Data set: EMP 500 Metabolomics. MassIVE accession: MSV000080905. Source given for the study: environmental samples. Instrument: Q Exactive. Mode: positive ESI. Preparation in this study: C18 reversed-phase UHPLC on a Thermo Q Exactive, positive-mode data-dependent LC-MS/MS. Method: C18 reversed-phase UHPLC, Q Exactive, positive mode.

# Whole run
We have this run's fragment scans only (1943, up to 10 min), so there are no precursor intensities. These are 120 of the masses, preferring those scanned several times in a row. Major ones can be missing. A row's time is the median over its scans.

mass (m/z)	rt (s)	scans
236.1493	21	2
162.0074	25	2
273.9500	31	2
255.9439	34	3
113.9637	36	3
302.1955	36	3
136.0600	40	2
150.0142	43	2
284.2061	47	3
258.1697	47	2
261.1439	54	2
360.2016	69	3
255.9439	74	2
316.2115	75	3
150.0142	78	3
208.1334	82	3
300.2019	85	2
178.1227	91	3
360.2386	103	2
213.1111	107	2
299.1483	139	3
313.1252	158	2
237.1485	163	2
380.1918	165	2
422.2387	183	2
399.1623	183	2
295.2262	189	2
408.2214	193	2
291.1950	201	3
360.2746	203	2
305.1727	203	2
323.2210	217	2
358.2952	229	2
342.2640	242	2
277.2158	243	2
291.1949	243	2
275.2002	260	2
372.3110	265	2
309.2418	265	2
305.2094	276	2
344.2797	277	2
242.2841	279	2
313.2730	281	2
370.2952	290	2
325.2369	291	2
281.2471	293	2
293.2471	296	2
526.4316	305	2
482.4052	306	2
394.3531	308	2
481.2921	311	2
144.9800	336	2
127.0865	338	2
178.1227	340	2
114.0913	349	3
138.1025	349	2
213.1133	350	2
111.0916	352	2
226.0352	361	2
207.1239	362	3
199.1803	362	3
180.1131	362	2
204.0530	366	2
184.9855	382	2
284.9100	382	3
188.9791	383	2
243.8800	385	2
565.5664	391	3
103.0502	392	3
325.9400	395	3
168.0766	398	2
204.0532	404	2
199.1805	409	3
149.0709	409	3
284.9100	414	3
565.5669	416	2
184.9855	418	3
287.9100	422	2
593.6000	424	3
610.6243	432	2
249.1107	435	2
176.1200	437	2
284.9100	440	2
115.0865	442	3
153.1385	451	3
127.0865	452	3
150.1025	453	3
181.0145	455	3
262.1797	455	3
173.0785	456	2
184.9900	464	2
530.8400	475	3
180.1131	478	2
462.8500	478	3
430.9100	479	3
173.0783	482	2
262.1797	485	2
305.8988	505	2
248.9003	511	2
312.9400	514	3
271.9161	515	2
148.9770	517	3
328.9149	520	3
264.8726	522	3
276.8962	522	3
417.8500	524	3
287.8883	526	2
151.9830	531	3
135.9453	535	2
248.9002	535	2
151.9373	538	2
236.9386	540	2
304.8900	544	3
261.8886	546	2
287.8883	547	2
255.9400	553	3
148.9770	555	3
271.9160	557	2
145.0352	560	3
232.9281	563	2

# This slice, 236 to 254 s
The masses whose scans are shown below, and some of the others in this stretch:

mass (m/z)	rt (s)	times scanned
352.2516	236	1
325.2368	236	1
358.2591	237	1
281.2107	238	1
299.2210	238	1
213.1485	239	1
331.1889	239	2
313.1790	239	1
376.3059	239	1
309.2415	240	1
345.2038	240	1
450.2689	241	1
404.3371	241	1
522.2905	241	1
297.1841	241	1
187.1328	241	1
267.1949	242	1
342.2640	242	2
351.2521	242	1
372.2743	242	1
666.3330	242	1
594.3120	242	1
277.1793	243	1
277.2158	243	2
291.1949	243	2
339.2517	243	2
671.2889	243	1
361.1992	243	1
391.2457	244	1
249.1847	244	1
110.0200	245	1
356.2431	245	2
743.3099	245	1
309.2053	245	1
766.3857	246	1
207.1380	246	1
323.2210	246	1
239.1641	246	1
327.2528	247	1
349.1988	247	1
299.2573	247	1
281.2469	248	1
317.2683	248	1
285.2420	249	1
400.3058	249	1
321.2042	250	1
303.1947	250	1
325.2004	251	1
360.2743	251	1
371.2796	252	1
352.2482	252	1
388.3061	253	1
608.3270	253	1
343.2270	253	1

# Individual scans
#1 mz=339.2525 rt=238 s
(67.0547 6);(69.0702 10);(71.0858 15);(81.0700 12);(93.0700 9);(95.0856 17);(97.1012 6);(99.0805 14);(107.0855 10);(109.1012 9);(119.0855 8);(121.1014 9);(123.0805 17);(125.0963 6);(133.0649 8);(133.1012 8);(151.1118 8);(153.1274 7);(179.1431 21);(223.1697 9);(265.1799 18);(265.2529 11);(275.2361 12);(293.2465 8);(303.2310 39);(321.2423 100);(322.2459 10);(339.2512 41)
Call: Likely formula C20H34O4 ([M+H]+, ion C20H35O4+).
Peaks:
- m/z 67.0547 C5H7+
- m/z 69.0702 C5H9+
- m/z 71.0858 C5H11+
- m/z 81.0700 C6H9+
- m/z 93.0700 C7H9+
- m/z 95.0856 C7H11+
- m/z 97.1012 C7H13+
- m/z 99.0805 C6H11O+
- m/z 107.0855 C8H11+
- m/z 109.1012 C8H13+
- m/z 119.0855 C9H11+
- m/z 121.1014 C9H13+
- m/z 123.0805 C8H11O+
- m/z 125.0963 C8H13O+
- m/z 133.0649 C9H9O+
- m/z 133.1012 C10H13+
- m/z 151.1118 C10H15O+
- m/z 153.1274 C10H17O+
- m/z 179.1431 C12H19O+
- m/z 223.1697 C14H23O2+
- m/z 265.1799 C16H25O3+ (C4H10O lost)
- m/z 265.2529 C18H33O+ (C2H2O3 lost)
- m/z 275.2361 C19H31O+ (CH2O2 + H2O lost)
- m/z 293.2465 C19H33O2+ (CH2O2 lost)
- m/z 303.2310 C20H31O2+ (2 H2O lost)
- m/z 321.2423 C20H33O3+ (H2O lost)
- m/z 339.2512 C20H35O4+ precursor

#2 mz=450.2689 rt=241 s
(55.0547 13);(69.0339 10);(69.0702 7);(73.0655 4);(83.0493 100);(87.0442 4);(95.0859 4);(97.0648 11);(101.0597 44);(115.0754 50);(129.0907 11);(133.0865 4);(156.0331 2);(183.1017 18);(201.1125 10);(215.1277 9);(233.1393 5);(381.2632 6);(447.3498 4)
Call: Likely formula C21H36O9 ([M+NH4]+, ion C21H40NO9+).
Peaks:
- m/z 55.0547 C4H7+
- m/z 69.0339 C4H5O+
- m/z 69.0702 C5H9+
- m/z 73.0655 C4H9O+
- m/z 83.0493 C5H7O+
- m/z 87.0442 C4H7O2+
- m/z 97.0648 C6H9O+
- m/z 101.0597 C5H9O2+
- m/z 115.0754 C6H11O2+
- m/z 129.0907 C7H13O2+
- m/z 133.0865 C6H13O3+
- m/z 183.1017 C10H15O3+
- m/z 201.1125 C10H17O4+
- m/z 215.1277 C11H19O4+
- m/z 233.1393 C11H21O5+

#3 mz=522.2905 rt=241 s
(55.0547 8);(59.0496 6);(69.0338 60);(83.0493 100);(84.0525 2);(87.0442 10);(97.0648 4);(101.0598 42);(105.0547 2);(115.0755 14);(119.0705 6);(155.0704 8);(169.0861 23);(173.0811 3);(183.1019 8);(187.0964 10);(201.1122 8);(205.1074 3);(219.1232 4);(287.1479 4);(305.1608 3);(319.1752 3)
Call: Likely formula C24H40O11 ([M+NH4]+, ion C24H44NO11+). Likely class: Carboxylic acids and derivatives.
Peaks:
- m/z 55.0547 C4H7+
- m/z 59.0496 C3H7O+
- m/z 69.0338 C4H5O+
- m/z 83.0493 C5H7O+
- m/z 87.0442 C4H7O2+
- m/z 101.0598 C5H9O2+
- m/z 115.0755 C6H11O2+
- m/z 119.0705 C5H11O3+
- m/z 155.0704 C8H11O3+
- m/z 169.0861 C9H13O3+
- m/z 183.1019 C10H15O3+
- m/z 187.0964 C9H15O4+
- m/z 201.1122 C10H17O4+

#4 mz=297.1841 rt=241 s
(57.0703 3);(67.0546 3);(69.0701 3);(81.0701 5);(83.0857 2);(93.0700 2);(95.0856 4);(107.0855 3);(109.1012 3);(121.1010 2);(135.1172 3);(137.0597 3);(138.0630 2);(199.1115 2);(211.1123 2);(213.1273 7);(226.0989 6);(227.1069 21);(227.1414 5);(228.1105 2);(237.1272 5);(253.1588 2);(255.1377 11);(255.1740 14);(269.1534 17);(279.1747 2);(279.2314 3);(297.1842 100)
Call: Ion formula C20H25O2+; adduct and structure open.
Peaks:
- m/z 57.0703 C4H9+
- m/z 67.0546 C5H7+
- m/z 69.0701 C5H9+
- m/z 81.0701 C6H9+
- m/z 83.0857 C6H11+
- m/z 93.0700 C7H9+
- m/z 95.0856 C7H11+
- m/z 107.0855 C8H11+
- m/z 109.1012 C8H13+
- m/z 121.1010 C9H13+
- m/z 135.1172 C10H15+
- m/z 137.0597 C8H9O2+
- m/z 199.1115 C14H15O+ (C6H10O lost)
- m/z 211.1123 C15H15O+ (C5H10O lost)
- m/z 213.1273 C15H17O+ (C5H8O lost)
- m/z 226.0989 C15H14O2+•
- m/z 227.1069 C15H15O2+ (C5H10 lost)
- m/z 237.1272 C17H17O+ (C3H8O lost)
- m/z 253.1588 C18H21O+ (C2H4O lost)
- m/z 255.1377 C17H19O2+ (C3H6 lost)
- m/z 255.1740 C18H23O+ (C2H2O lost)
- m/z 269.1534 C18H21O2+ (C2H4 lost)
- m/z 279.1747 C20H23O+ (H2O lost)
- m/z 297.1842 C20H25O2+ precursor

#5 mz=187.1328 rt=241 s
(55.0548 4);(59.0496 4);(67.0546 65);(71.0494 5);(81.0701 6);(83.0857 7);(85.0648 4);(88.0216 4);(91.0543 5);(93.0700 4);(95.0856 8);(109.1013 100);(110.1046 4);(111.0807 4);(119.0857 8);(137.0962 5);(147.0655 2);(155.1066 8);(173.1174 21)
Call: Likely formula C10H18O3 ([M+H]+, ion C10H19O3+).
Peaks:
- m/z 59.0496 C3H7O+
- m/z 67.0546 C5H7+
- m/z 71.0494 C4H7O+
- m/z 81.0701 C6H9+
- m/z 83.0857 C6H11+
- m/z 91.0543 C7H7+
- m/z 95.0856 C7H11+ (C3H8O3 lost)
- m/z 109.1013 C8H13+ (C2H6O3 lost)
- m/z 119.0857 C9H11+
- m/z 137.0962 C9H13O+
- m/z 155.1066 C9H15O2+ (CH4O lost)
- m/z 173.1174 C9H17O3+ (CH2 lost)
Chance of each structure for C10H18O3 [M+H]+:
- 0.33 Methyl 9-oxononanoate, COC(=O)CCCCCCCC=O
- 0.67 other

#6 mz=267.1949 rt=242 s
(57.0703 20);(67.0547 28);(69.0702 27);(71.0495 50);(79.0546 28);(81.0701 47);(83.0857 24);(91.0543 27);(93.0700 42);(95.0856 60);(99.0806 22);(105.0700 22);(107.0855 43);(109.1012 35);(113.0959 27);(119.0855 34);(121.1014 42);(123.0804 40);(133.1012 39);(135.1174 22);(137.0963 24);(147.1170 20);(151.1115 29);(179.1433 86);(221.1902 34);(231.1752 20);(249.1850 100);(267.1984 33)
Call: Ion formula C16H27O3+; adduct and structure open.
Peaks:
- m/z 57.0703 C4H9+
- m/z 67.0547 C5H7+
- m/z 69.0702 C5H9+
- m/z 71.0495 C4H7O+
- m/z 79.0546 C6H7+
- m/z 81.0701 C6H9+
- m/z 83.0857 C6H11+
- m/z 91.0543 C7H7+
- m/z 93.0700 C7H9+
- m/z 95.0856 C7H11+
- m/z 99.0806 C6H11O+
- m/z 105.0700 C8H9+
- m/z 107.0855 C8H11+
- m/z 109.1012 C8H13+
- m/z 113.0959 C7H13O+
- m/z 119.0855 C9H11+
- m/z 121.1014 C9H13+
- m/z 123.0804 C8H11O+
- m/z 133.1012 C10H13+
- m/z 135.1174 C10H15+
- m/z 137.0963 C9H13O+
- m/z 147.1170 C11H15+
- m/z 151.1115 C10H15O+
- m/z 179.1433 C12H19O+ (C4H8O2 lost)
- m/z 221.1902 C15H25O+ (CH2O2 lost)
- m/z 231.1752 C16H23O+ (2 H2O lost)
- m/z 249.1850 C16H25O2+ (H2O lost)
- m/z 267.1984 C16H27O3+ precursor

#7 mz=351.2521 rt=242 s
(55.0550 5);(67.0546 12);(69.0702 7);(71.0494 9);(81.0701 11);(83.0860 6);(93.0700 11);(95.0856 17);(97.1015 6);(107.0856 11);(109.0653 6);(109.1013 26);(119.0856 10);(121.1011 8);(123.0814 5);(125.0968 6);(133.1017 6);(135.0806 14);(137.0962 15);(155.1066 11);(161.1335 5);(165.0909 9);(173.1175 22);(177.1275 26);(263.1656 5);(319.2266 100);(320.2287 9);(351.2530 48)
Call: Ion formula C21H35O4+; adduct and structure open.
Peaks:
- m/z 55.0550 C4H7+
- m/z 67.0546 C5H7+
- m/z 69.0702 C5H9+
- m/z 71.0494 C4H7O+
- m/z 81.0701 C6H9+
- m/z 83.0860 C6H11+
- m/z 93.0700 C7H9+
- m/z 95.0856 C7H11+
- m/z 97.1015 C7H13+
- m/z 107.0856 C8H11+
- m/z 109.0653 C7H9O+
- m/z 109.1013 C8H13+
- m/z 119.0856 C9H11+
- m/z 121.1011 C9H13+
- m/z 123.0814 C8H11O+
- m/z 125.0968 C8H13O+
- m/z 133.1017 C10H13+
- m/z 135.0806 C9H11O+
- m/z 137.0962 C9H13O+
- m/z 155.1066 C9H15O2+
- m/z 161.1335 C12H17+
- m/z 165.0909 C10H13O2+
- m/z 173.1175 C9H17O3+
- m/z 177.1275 C12H17O+
- m/z 263.1656 C16H23O3+ (C5H12O lost)
- m/z 319.2266 C20H31O3+ (CH4O lost)
- m/z 351.2530 C21H35O4+ precursor

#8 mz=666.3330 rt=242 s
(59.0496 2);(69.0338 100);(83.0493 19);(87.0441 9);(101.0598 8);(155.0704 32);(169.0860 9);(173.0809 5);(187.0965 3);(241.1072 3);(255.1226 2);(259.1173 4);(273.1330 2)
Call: Likely formula C30H48O15 ([M+NH4]+, ion C30H52NO15+).
Peaks:
- m/z 69.0338 C4H5O+
- m/z 83.0493 C5H7O+
- m/z 87.0441 C4H7O2+
- m/z 101.0598 C5H9O2+
- m/z 155.0704 C8H11O3+
- m/z 169.0860 C9H13O3+
- m/z 173.0809 C8H13O4+

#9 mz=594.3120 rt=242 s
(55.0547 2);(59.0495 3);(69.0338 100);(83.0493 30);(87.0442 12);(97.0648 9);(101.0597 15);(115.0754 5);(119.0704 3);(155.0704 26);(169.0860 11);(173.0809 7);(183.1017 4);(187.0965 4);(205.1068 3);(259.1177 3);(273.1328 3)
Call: Likely formula C27H44O13 ([M+NH4]+, ion C27H48NO13+).
Peaks:
- m/z 69.0338 C4H5O+
- m/z 83.0493 C5H7O+
- m/z 87.0442 C4H7O2+
- m/z 97.0648 C6H9O+
- m/z 101.0597 C5H9O2+
- m/z 115.0754 C6H11O2+
- m/z 155.0704 C8H11O3+
- m/z 169.0860 C9H13O3+
- m/z 173.0809 C8H13O4+
- m/z 183.1017 C10H15O3+

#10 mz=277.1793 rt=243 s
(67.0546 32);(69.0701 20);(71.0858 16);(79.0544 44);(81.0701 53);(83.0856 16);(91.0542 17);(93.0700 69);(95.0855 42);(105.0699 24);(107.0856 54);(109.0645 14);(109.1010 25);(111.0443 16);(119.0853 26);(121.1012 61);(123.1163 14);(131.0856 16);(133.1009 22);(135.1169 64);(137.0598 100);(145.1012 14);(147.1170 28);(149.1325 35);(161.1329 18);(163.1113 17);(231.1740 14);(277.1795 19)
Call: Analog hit: FA 18:4;O | [M+H-H2O]+ | delta +1.9793 | +O -CH2. That gives C17H25O3+. Treat the relationship as a lead only.
Peaks:
- m/z 67.0546 C5H7+
- m/z 69.0701 C5H9+
- m/z 79.0544 C6H7+
- m/z 81.0701 C6H9+
- m/z 83.0856 C6H11+
- m/z 91.0542 C7H7+
- m/z 93.0700 C7H9+
- m/z 95.0855 C7H11+
- m/z 105.0699 C8H9+
- m/z 107.0856 C8H11+
- m/z 109.0645 C7H9O+
- m/z 109.1010 C8H13+
- m/z 111.0443 C6H7O2+
- m/z 119.0853 C9H11+
- m/z 121.1012 C9H13+
- m/z 123.1163 C9H15+
- m/z 131.0856 C10H11+
- m/z 133.1009 C10H13+
- m/z 135.1169 C10H15+
- m/z 137.0598 C8H9O2+
- m/z 145.1012 C11H13+
- m/z 147.1170 C11H15+
- m/z 161.1329 C12H17+
- m/z 163.1113 C11H15O+
- m/z 231.1740 C16H23O+ (CH2O2 lost)
- m/z 277.1795 C17H25O3+ precursor

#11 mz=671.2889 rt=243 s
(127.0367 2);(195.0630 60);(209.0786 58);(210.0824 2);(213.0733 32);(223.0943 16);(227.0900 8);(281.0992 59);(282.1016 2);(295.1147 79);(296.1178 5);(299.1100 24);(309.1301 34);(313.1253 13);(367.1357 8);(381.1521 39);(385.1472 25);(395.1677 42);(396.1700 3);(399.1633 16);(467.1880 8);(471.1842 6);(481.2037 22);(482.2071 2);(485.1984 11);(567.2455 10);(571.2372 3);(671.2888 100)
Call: Comes out with scan 8, and the two masses fit one molecule, C30H48O15, as [M+NH4]+ there and [M+Na]+ here. That would make the ion C30H48NaO15+.
Peaks:
- m/z 195.0630 C8H12NaO4+
- m/z 209.0786 C9H14NaO4+
- m/z 213.0733 C8H14NaO5+
- m/z 223.0943 C10H16NaO4+
- m/z 227.0900 C9H16NaO5+
- m/z 281.0992 C12H18NaO6+
- m/z 295.1147 C13H20NaO6+
- m/z 299.1100 C12H20NaO7+
- m/z 309.1301 C14H22NaO6+
- m/z 313.1253 C13H22NaO7+
- m/z 367.1357 C16H24NaO8+
- m/z 381.1521 C17H26NaO8+
- m/z 385.1472 C16H26NaO9+
- m/z 395.1677 C18H28NaO8+
- m/z 467.1880 C21H32NaO10+
- m/z 481.2037 C22H34NaO10+
- m/z 485.1984 C21H34NaO11+
- m/z 567.2455 C28H39O12+
- m/z 671.2888 C30H48NaO15+ precursor

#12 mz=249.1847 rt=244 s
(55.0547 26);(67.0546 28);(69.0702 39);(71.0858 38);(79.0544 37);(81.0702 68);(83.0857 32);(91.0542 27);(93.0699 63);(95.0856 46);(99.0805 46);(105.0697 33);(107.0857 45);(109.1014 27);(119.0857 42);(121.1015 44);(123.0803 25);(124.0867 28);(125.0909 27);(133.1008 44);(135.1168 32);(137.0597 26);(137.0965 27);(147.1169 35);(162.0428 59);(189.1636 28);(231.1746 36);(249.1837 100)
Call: Ion formula C16H25O2+; adduct and structure open.
Peaks:
- m/z 55.0547 C4H7+
- m/z 67.0546 C5H7+
- m/z 69.0702 C5H9+
- m/z 71.0858 C5H11+
- m/z 79.0544 C6H7+
- m/z 81.0702 C6H9+
- m/z 83.0857 C6H11+
- m/z 91.0542 C7H7+
- m/z 93.0699 C7H9+
- m/z 95.0856 C7H11+
- m/z 99.0805 C6H11O+
- m/z 105.0697 C8H9+
- m/z 107.0857 C8H11+
- m/z 109.1014 C8H13+
- m/z 119.0857 C9H11+
- m/z 121.1015 C9H13+
- m/z 123.0803 C8H11O+
- m/z 133.1008 C10H13+
- m/z 135.1168 C10H15+
- m/z 137.0597 C8H9O2+
- m/z 137.0965 C9H13O+
- m/z 147.1169 C11H15+
- m/z 189.1636 C14H21+ (C2H4O2 lost)
- m/z 231.1746 C16H23O+ (H2O lost)
- m/z 249.1837 C16H25O2+ precursor

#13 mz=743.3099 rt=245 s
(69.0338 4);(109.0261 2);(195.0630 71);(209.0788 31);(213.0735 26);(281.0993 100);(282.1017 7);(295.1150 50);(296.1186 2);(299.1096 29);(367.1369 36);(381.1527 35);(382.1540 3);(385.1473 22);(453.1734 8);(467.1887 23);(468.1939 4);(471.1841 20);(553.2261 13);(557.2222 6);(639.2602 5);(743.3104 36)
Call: Likely formula C33H52O17 ([M+Na]+, ion C33H52NaO17+).
Peaks:
- m/z 195.0630 C8H12NaO4+
- m/z 209.0788 C9H14NaO4+
- m/z 213.0735 C8H14NaO5+
- m/z 281.0993 C12H18NaO6+
- m/z 295.1150 C13H20NaO6+
- m/z 299.1096 C12H20NaO7+
- m/z 367.1369 C16H24NaO8+
- m/z 385.1473 C16H26NaO9+
- m/z 467.1887 C21H32NaO10+
- m/z 639.2602 C29H44NaO14+
- m/z 743.3104 C33H52NaO17+ precursor
Chance of each structure for C33H52O17 [M+Na]+:
- 0.16 COC(=O)CC(C)OC(=O)CC(C)OC(=O)CC(C)OC(=O)CC(C)OC(=O)CC(C)OC(=O)CC(C)OC(=O)CC(C)OC(=O)CC(C)O (in silico)
- 0.84 other

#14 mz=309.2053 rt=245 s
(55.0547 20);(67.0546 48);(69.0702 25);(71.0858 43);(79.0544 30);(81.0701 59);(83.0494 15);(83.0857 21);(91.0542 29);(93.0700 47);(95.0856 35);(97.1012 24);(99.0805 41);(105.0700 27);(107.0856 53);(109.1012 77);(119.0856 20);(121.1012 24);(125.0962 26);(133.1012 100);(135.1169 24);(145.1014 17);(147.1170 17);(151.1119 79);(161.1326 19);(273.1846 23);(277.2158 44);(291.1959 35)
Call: Level 3: related to FA 18:3;O, with +O -H2 (+13.9793 Da). Ion C18H29O4+, neutral C18H28O4. Most simply CH2 oxidized to a carbonyl, position undetermined. The formula is firmer than the structure.
Peaks:
- m/z 55.0547 C4H7+
- m/z 67.0546 C5H7+
- m/z 69.0702 C5H9+
- m/z 71.0858 C5H11+
- m/z 79.0544 C6H7+
- m/z 81.0701 C6H9+
- m/z 83.0494 C5H7O+
- m/z 83.0857 C6H11+
- m/z 91.0542 C7H7+
- m/z 93.0700 C7H9+
- m/z 95.0856 C7H11+
- m/z 97.1012 C7H13+
- m/z 99.0805 C6H11O+
- m/z 105.0700 C8H9+
- m/z 107.0856 C8H11+
- m/z 109.1012 C8H13+
- m/z 119.0856 C9H11+
- m/z 121.1012 C9H13+
- m/z 125.0962 C8H13O+
- m/z 133.1012 C10H13+
- m/z 135.1169 C10H15+
- m/z 147.1170 C11H15+
- m/z 151.1119 C10H15O+
- m/z 161.1326 C12H17+
- m/z 273.1846 C18H25O2+ (2 H2O lost)
- m/z 291.1959 C18H27O3+ (H2O lost)

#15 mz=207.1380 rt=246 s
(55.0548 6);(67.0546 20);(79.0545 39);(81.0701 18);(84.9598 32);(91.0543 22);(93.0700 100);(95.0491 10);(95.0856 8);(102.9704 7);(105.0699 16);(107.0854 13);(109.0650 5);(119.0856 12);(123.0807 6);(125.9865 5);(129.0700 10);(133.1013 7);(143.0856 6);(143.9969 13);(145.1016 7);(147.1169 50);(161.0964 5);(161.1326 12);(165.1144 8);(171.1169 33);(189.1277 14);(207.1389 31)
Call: Ion formula C13H19O2+; adduct and structure open.
Peaks:
- m/z 55.0548 C4H7+
- m/z 67.0546 C5H7+
- m/z 79.0545 C6H7+
- m/z 81.0701 C6H9+
- m/z 91.0543 C7H7+
- m/z 93.0700 C7H9+
- m/z 95.0491 C6H7O+
- m/z 95.0856 C7H11+
- m/z 105.0699 C8H9+
- m/z 107.0854 C8H11+
- m/z 109.0650 C7H9O+ (C6H10O lost)
- m/z 119.0856 C9H11+ (C4H8O2 lost)
- m/z 123.0807 C8H11O+ (C5H8O lost)
- m/z 129.0700 C10H9+
- m/z 133.1013 C10H13+ (C3H6O2 lost)
- m/z 143.0856 C11H11+
- m/z 145.1016 C11H13+ (C2H6O2 lost)
- m/z 147.1169 C11H15+ (C2H4O2 lost)
- m/z 161.0964 C11H13O+ (C2H6O lost)
- m/z 161.1326 C12H17+ (CH2O2 lost)
- m/z 171.1169 C13H15+ (2 H2O lost)
- m/z 189.1277 C13H17O+ (H2O lost)
- m/z 207.1389 C13H19O2+ precursor

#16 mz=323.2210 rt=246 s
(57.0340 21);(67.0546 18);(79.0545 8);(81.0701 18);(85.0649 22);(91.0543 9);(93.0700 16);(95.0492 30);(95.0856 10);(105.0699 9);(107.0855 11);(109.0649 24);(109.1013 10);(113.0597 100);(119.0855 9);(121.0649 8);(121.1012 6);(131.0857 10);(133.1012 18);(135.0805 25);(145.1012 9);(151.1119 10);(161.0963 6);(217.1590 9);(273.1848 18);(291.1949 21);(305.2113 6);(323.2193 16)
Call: Ion formula C19H31O4+; adduct and structure open.
Peaks:
- m/z 57.0340 C3H5O+
- m/z 67.0546 C5H7+
- m/z 79.0545 C6H7+
- m/z 81.0701 C6H9+
- m/z 85.0649 C5H9O+
- m/z 91.0543 C7H7+
- m/z 93.0700 C7H9+
- m/z 95.0492 C6H7O+
- m/z 95.0856 C7H11+
- m/z 105.0699 C8H9+
- m/z 107.0855 C8H11+
- m/z 109.0649 C7H9O+
- m/z 109.1013 C8H13+
- m/z 113.0597 C6H9O2+
- m/z 119.0855 C9H11+
- m/z 121.0649 C8H9O+
- m/z 121.1012 C9H13+
- m/z 131.0857 C10H11+
- m/z 133.1012 C10H13+
- m/z 135.0805 C9H11O+
- m/z 145.1012 C11H13+
- m/z 151.1119 C10H15O+
- m/z 161.0963 C11H13O+
- m/z 217.1590 C15H21O+
- m/z 273.1848 C18H25O2+
- m/z 291.1949 C18H27O3+ (CH4O lost)
- m/z 305.2113 C19H29O3+ (H2O lost)
- m/z 323.2193 C19H31O4+ precursor

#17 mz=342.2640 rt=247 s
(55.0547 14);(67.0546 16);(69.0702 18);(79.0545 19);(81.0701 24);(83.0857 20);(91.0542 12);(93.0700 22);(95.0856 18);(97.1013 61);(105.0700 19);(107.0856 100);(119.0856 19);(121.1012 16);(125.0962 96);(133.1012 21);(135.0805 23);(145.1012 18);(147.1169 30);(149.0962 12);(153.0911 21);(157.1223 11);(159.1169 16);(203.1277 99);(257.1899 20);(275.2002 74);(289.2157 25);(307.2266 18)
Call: Likely formula C19H32O4 ([M+NH4]+, ion C19H36NO4+).
Peaks:
- m/z 55.0547 C4H7+
- m/z 67.0546 C5H7+
- m/z 69.0702 C5H9+
- m/z 79.0545 C6H7+
- m/z 81.0701 C6H9+
- m/z 83.0857 C6H11+
- m/z 91.0542 C7H7+
- m/z 93.0700 C7H9+
- m/z 95.0856 C7H11+
- m/z 97.1013 C7H13+
- m/z 105.0700 C8H9+
- m/z 107.0856 C8H11+
- m/z 119.0856 C9H11+
- m/z 121.1012 C9H13+
- m/z 125.0962 C8H13O+
- m/z 133.1012 C10H13+
- m/z 135.0805 C9H11O+
- m/z 145.1012 C11H13+
- m/z 147.1169 C11H15+
- m/z 149.0962 C10H13O+
- m/z 153.0911 C9H13O2+
- m/z 157.1223 C9H17O2+
- m/z 159.1169 C12H15+
- m/z 203.1277 C10H19O4+
- m/z 257.1899 C18H25O+
- m/z 275.2002 C18H27O2+
- m/z 289.2157 C19H29O2+ (2 H2O + NH3 lost)
- m/z 307.2266 C19H31O3+ (H2O + NH3 lost)

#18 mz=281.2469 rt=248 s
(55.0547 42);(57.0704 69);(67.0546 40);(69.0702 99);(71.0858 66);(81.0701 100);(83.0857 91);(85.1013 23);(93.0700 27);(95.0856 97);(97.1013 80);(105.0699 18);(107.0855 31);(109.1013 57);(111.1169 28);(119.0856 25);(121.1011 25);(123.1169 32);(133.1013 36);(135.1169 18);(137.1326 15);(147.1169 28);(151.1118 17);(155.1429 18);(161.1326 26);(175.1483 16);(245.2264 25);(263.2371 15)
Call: Ion formula C18H33O2+; adduct and structure open. Likely class: Fatty Acyls.
Peaks:
- m/z 55.0547 C4H7+
- m/z 57.0704 C4H9+
- m/z 67.0546 C5H7+
- m/z 69.0702 C5H9+
- m/z 71.0858 C5H11+
- m/z 81.0701 C6H9+
- m/z 83.0857 C6H11+
- m/z 85.1013 C6H13+
- m/z 93.0700 C7H9+
- m/z 95.0856 C7H11+
- m/z 97.1013 C7H13+
- m/z 105.0699 C8H9+
- m/z 107.0855 C8H11+
- m/z 109.1013 C8H13+
- m/z 111.1169 C8H15+
- m/z 119.0856 C9H11+
- m/z 121.1011 C9H13+
- m/z 123.1169 C9H15+
- m/z 133.1013 C10H13+
- m/z 135.1169 C10H15+
- m/z 137.1326 C10H17+
- m/z 147.1169 C11H15+
- m/z 151.1118 C10H15O+
- m/z 155.1429 C10H19O+
- m/z 245.2264 C18H29+ (2 H2O lost)
- m/z 263.2371 C18H31O+ (H2O lost)

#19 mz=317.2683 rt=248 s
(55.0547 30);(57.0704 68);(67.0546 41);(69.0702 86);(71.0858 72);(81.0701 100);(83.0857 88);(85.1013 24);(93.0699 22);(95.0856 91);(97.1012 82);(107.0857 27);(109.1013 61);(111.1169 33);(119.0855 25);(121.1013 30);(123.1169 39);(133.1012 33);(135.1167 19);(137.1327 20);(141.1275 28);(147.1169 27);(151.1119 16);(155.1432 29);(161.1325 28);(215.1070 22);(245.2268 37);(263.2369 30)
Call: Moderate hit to 9,10-Dihydroxystearic acid, CCCCCCCCC(O)C(O)CCCCCCCC(=O)O; C18H36O4 as [M+H]+. The formula is firmer than the structure. Chain isomers are possible.
Peaks:
- m/z 55.0547 C4H7+
- m/z 57.0704 C4H9+
- m/z 67.0546 C5H7+
- m/z 69.0702 C5H9+
- m/z 71.0858 C5H11+
- m/z 81.0701 C6H9+
- m/z 83.0857 C6H11+
- m/z 95.0856 C7H11+
- m/z 97.1012 C7H13+
- m/z 109.1013 C8H13+
- m/z 263.2369 C18H31O+ (3 H2O lost)

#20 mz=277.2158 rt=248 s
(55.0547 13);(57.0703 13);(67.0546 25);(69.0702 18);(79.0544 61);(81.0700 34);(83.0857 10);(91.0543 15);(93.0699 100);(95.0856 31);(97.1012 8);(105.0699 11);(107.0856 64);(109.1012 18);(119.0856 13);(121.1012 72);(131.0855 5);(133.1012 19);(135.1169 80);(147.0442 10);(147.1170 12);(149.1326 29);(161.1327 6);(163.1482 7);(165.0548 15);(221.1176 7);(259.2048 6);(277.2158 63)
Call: Ion formula C18H29O2+; adduct and structure open.
Peaks:
- m/z 55.0547 C4H7+
- m/z 57.0703 C4H9+
- m/z 67.0546 C5H7+
- m/z 69.0702 C5H9+
- m/z 79.0544 C6H7+
- m/z 81.0700 C6H9+
- m/z 83.0857 C6H11+
- m/z 91.0543 C7H7+
- m/z 93.0699 C7H9+
- m/z 95.0856 C7H11+
- m/z 97.1012 C7H13+
- m/z 105.0699 C8H9+
- m/z 107.0856 C8H11+
- m/z 109.1012 C8H13+
- m/z 119.0856 C9H11+
- m/z 121.1012 C9H13+
- m/z 131.0855 C10H11+
- m/z 133.1012 C10H13+
- m/z 135.1169 C10H15+
- m/z 147.1170 C11H15+
- m/z 149.1326 C11H17+
- m/z 161.1327 C12H17+
- m/z 163.1482 C12H19+
- m/z 259.2048 C18H27O+ (H2O lost)
- m/z 277.2158 C18H29O2+ precursor

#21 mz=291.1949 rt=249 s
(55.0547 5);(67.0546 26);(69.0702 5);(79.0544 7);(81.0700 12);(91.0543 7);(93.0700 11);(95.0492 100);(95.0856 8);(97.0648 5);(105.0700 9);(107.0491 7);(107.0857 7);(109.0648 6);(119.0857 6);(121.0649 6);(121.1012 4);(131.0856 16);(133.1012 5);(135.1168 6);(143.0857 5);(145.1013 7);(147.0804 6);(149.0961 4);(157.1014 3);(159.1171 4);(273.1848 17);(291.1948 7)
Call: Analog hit: FA 18:3;O2 | [M+H-H2O]+ | delta -2.0157 | -H2. Ion formula C18H27O3+. Treat the relationship as a lead only.
Peaks:
- m/z 55.0547 C4H7+
- m/z 67.0546 C5H7+
- m/z 69.0702 C5H9+
- m/z 79.0544 C6H7+
- m/z 81.0700 C6H9+
- m/z 91.0543 C7H7+
- m/z 93.0700 C7H9+
- m/z 95.0492 C6H7O+
- m/z 95.0856 C7H11+
- m/z 97.0648 C6H9O+
- m/z 105.0700 C8H9+
- m/z 107.0491 C7H7O+
- m/z 107.0857 C8H11+
- m/z 109.0648 C7H9O+
- m/z 119.0857 C9H11+
- m/z 121.0649 C8H9O+
- m/z 121.1012 C9H13+
- m/z 131.0856 C10H11+
- m/z 133.1012 C10H13+
- m/z 135.1168 C10H15+
- m/z 143.0857 C11H11+
- m/z 145.1013 C11H13+
- m/z 147.0804 C10H11O+
- m/z 149.0961 C10H13O+
- m/z 157.1014 C12H13+
- m/z 159.1171 C12H15+
- m/z 273.1848 C18H25O2+ (H2O lost)
- m/z 291.1948 C18H27O3+ precursor

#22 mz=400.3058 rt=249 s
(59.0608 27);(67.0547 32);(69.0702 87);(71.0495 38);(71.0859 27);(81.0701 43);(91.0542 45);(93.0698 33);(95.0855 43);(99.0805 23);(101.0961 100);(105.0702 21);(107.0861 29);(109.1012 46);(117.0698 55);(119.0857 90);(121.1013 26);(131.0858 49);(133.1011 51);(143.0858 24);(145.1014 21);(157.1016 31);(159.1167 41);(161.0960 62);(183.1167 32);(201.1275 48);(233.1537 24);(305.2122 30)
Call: Ion formula C22H42NO5+; adduct and structure open.
Peaks:
- m/z 67.0547 C5H7+
- m/z 69.0702 C5H9+
- m/z 71.0495 C4H7O+
- m/z 71.0859 C5H11+
- m/z 81.0701 C6H9+
- m/z 91.0542 C7H7+
- m/z 93.0698 C7H9+
- m/z 95.0855 C7H11+
- m/z 99.0805 C6H11O+
- m/z 101.0961 C6H13O+
- m/z 105.0702 C8H9+
- m/z 107.0861 C8H11+
- m/z 109.1012 C8H13+
- m/z 117.0698 C9H9+
- m/z 119.0857 C9H11+
- m/z 121.1013 C9H13+
- m/z 131.0858 C10H11+
- m/z 133.1011 C10H13+
- m/z 143.0858 C11H11+
- m/z 145.1014 C11H13+
- m/z 157.1016 C12H13+
- m/z 159.1167 C12H15+
- m/z 161.0960 C11H13O+
- m/z 183.1167 C14H15+
- m/z 201.1275 C14H17O+
- m/z 305.2122 C19H29O3+

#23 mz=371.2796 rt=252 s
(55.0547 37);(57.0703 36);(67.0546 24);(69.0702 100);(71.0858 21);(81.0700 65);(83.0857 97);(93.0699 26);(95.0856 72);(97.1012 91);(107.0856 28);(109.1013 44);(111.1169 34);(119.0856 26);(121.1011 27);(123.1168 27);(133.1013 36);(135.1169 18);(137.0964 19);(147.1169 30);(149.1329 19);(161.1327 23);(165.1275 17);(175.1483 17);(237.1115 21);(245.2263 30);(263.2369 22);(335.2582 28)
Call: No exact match. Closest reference: Neodihydroprotolichesterinic acid, CC1C(=O)OC(CCCCCCCCCC(C)(C)C)C1C(=O)O ([M+H]+ 327.2530), shifted by +44.0262 (+C2H4O). Likely C21H38O5, observed as [M+H]+. The link is tentative.
Peaks:
- m/z 55.0547 C4H7+
- m/z 57.0703 C4H9+
- m/z 67.0546 C5H7+
- m/z 69.0702 C5H9+
- m/z 71.0858 C5H11+
- m/z 81.0700 C6H9+
- m/z 83.0857 C6H11+
- m/z 93.0699 C7H9+
- m/z 95.0856 C7H11+
- m/z 97.1012 C7H13+
- m/z 107.0856 C8H11+
- m/z 109.1013 C8H13+
- m/z 111.1169 C8H15+
- m/z 119.0856 C9H11+
- m/z 121.1011 C9H13+
- m/z 123.1168 C9H15+
- m/z 133.1013 C10H13+
- m/z 135.1169 C10H15+
- m/z 137.0964 C9H13O+
- m/z 147.1169 C11H15+
- m/z 161.1327 C12H17+
- m/z 165.1275 C11H17O+
- m/z 175.1483 C13H19+
- m/z 245.2263 C18H29+
- m/z 263.2369 C18H31O+
- m/z 335.2582 C21H35O3+ (2 H2O lost)

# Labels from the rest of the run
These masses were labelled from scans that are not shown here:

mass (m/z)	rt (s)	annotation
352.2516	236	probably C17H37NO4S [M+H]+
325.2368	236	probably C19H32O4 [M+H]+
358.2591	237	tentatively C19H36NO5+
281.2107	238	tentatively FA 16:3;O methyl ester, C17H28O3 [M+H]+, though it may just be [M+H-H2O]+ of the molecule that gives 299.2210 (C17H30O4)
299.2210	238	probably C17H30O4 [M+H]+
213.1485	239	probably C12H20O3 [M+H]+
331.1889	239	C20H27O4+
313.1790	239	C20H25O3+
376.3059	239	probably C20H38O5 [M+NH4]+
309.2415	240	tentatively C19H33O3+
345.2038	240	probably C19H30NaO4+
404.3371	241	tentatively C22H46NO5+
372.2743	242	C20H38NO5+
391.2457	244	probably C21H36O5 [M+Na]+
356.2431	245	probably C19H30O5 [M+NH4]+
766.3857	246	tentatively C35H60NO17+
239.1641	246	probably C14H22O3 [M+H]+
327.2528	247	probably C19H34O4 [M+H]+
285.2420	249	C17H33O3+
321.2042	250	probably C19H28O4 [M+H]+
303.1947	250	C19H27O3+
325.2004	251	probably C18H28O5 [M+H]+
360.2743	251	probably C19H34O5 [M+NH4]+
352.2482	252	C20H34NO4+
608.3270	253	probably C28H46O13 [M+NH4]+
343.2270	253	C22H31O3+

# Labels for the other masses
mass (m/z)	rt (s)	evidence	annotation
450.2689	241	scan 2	probably C21H36O9 [M+NH4]+
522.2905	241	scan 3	probably C24H40O11 [M+NH4]+
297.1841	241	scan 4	C20H25O2+
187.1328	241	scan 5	probably C10H18O3 [M+H]+
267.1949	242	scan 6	C16H27O3+
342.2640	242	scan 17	probably C19H32O4 [M+NH4]+
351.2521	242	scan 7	C21H35O4+
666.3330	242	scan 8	probably C30H48O15 [M+NH4]+
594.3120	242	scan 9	probably C27H44O13 [M+NH4]+
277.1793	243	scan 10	C17H25O3+
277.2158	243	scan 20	C18H29O2+
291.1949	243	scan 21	C18H27O3+
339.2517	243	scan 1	probably C20H34O4 [M+H]+
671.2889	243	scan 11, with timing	probably [M+Na]+ of the molecule that gives 666.3330 (C30H48O15)
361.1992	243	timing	probably [M+Na]+ of the molecule that gives 356.2431 (C19H30O5)
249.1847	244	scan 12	C16H25O2+
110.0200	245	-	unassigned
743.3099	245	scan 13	probably C33H52O17 [M+Na]+
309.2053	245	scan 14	C18H29O4+
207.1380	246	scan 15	C13H19O2+
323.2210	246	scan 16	C19H31O4+
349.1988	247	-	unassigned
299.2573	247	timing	probably [M+H-H2O]+ of the molecule that gives 317.2683 (tentatively 9,10-Dihydroxystearic acid or an isomer)
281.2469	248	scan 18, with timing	probably [M+H-2H2O]+ of the molecule that gives 317.2683 (tentatively 9,10-Dihydroxystearic acid or an isomer)
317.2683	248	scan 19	tentatively 9,10-Dihydroxystearic acid or an isomer, C18H36O4 [M+H]+
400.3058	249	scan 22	C22H42NO5+
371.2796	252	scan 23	probably C21H38O5 [M+H]+
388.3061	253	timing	probably [M+NH4]+ of the molecule that gives 371.2796 (C21H38O5)

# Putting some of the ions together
- At 242 s, 2 masses probably come from one molecule, C30H48O15: 666.3330 [M+NH4]+ and 671.2889 [M+Na]+.
- At 245 s, 2 masses probably come from one molecule, C19H30O5: 356.2431 [M+NH4]+ and 361.1992 [M+Na]+.
- At 248 s, 3 masses probably come from one molecule, tentatively 9,10-Dihydroxystearic acid or an isomer (C18H36O4): 317.2683 [M+H]+, 299.2573 [M+H-H2O]+ and 281.2469 [M+H-2H2O]+.
- At 252 s, 2 masses probably come from one molecule, C21H38O5: 371.2796 [M+H]+ and 388.3061 [M+NH4]+.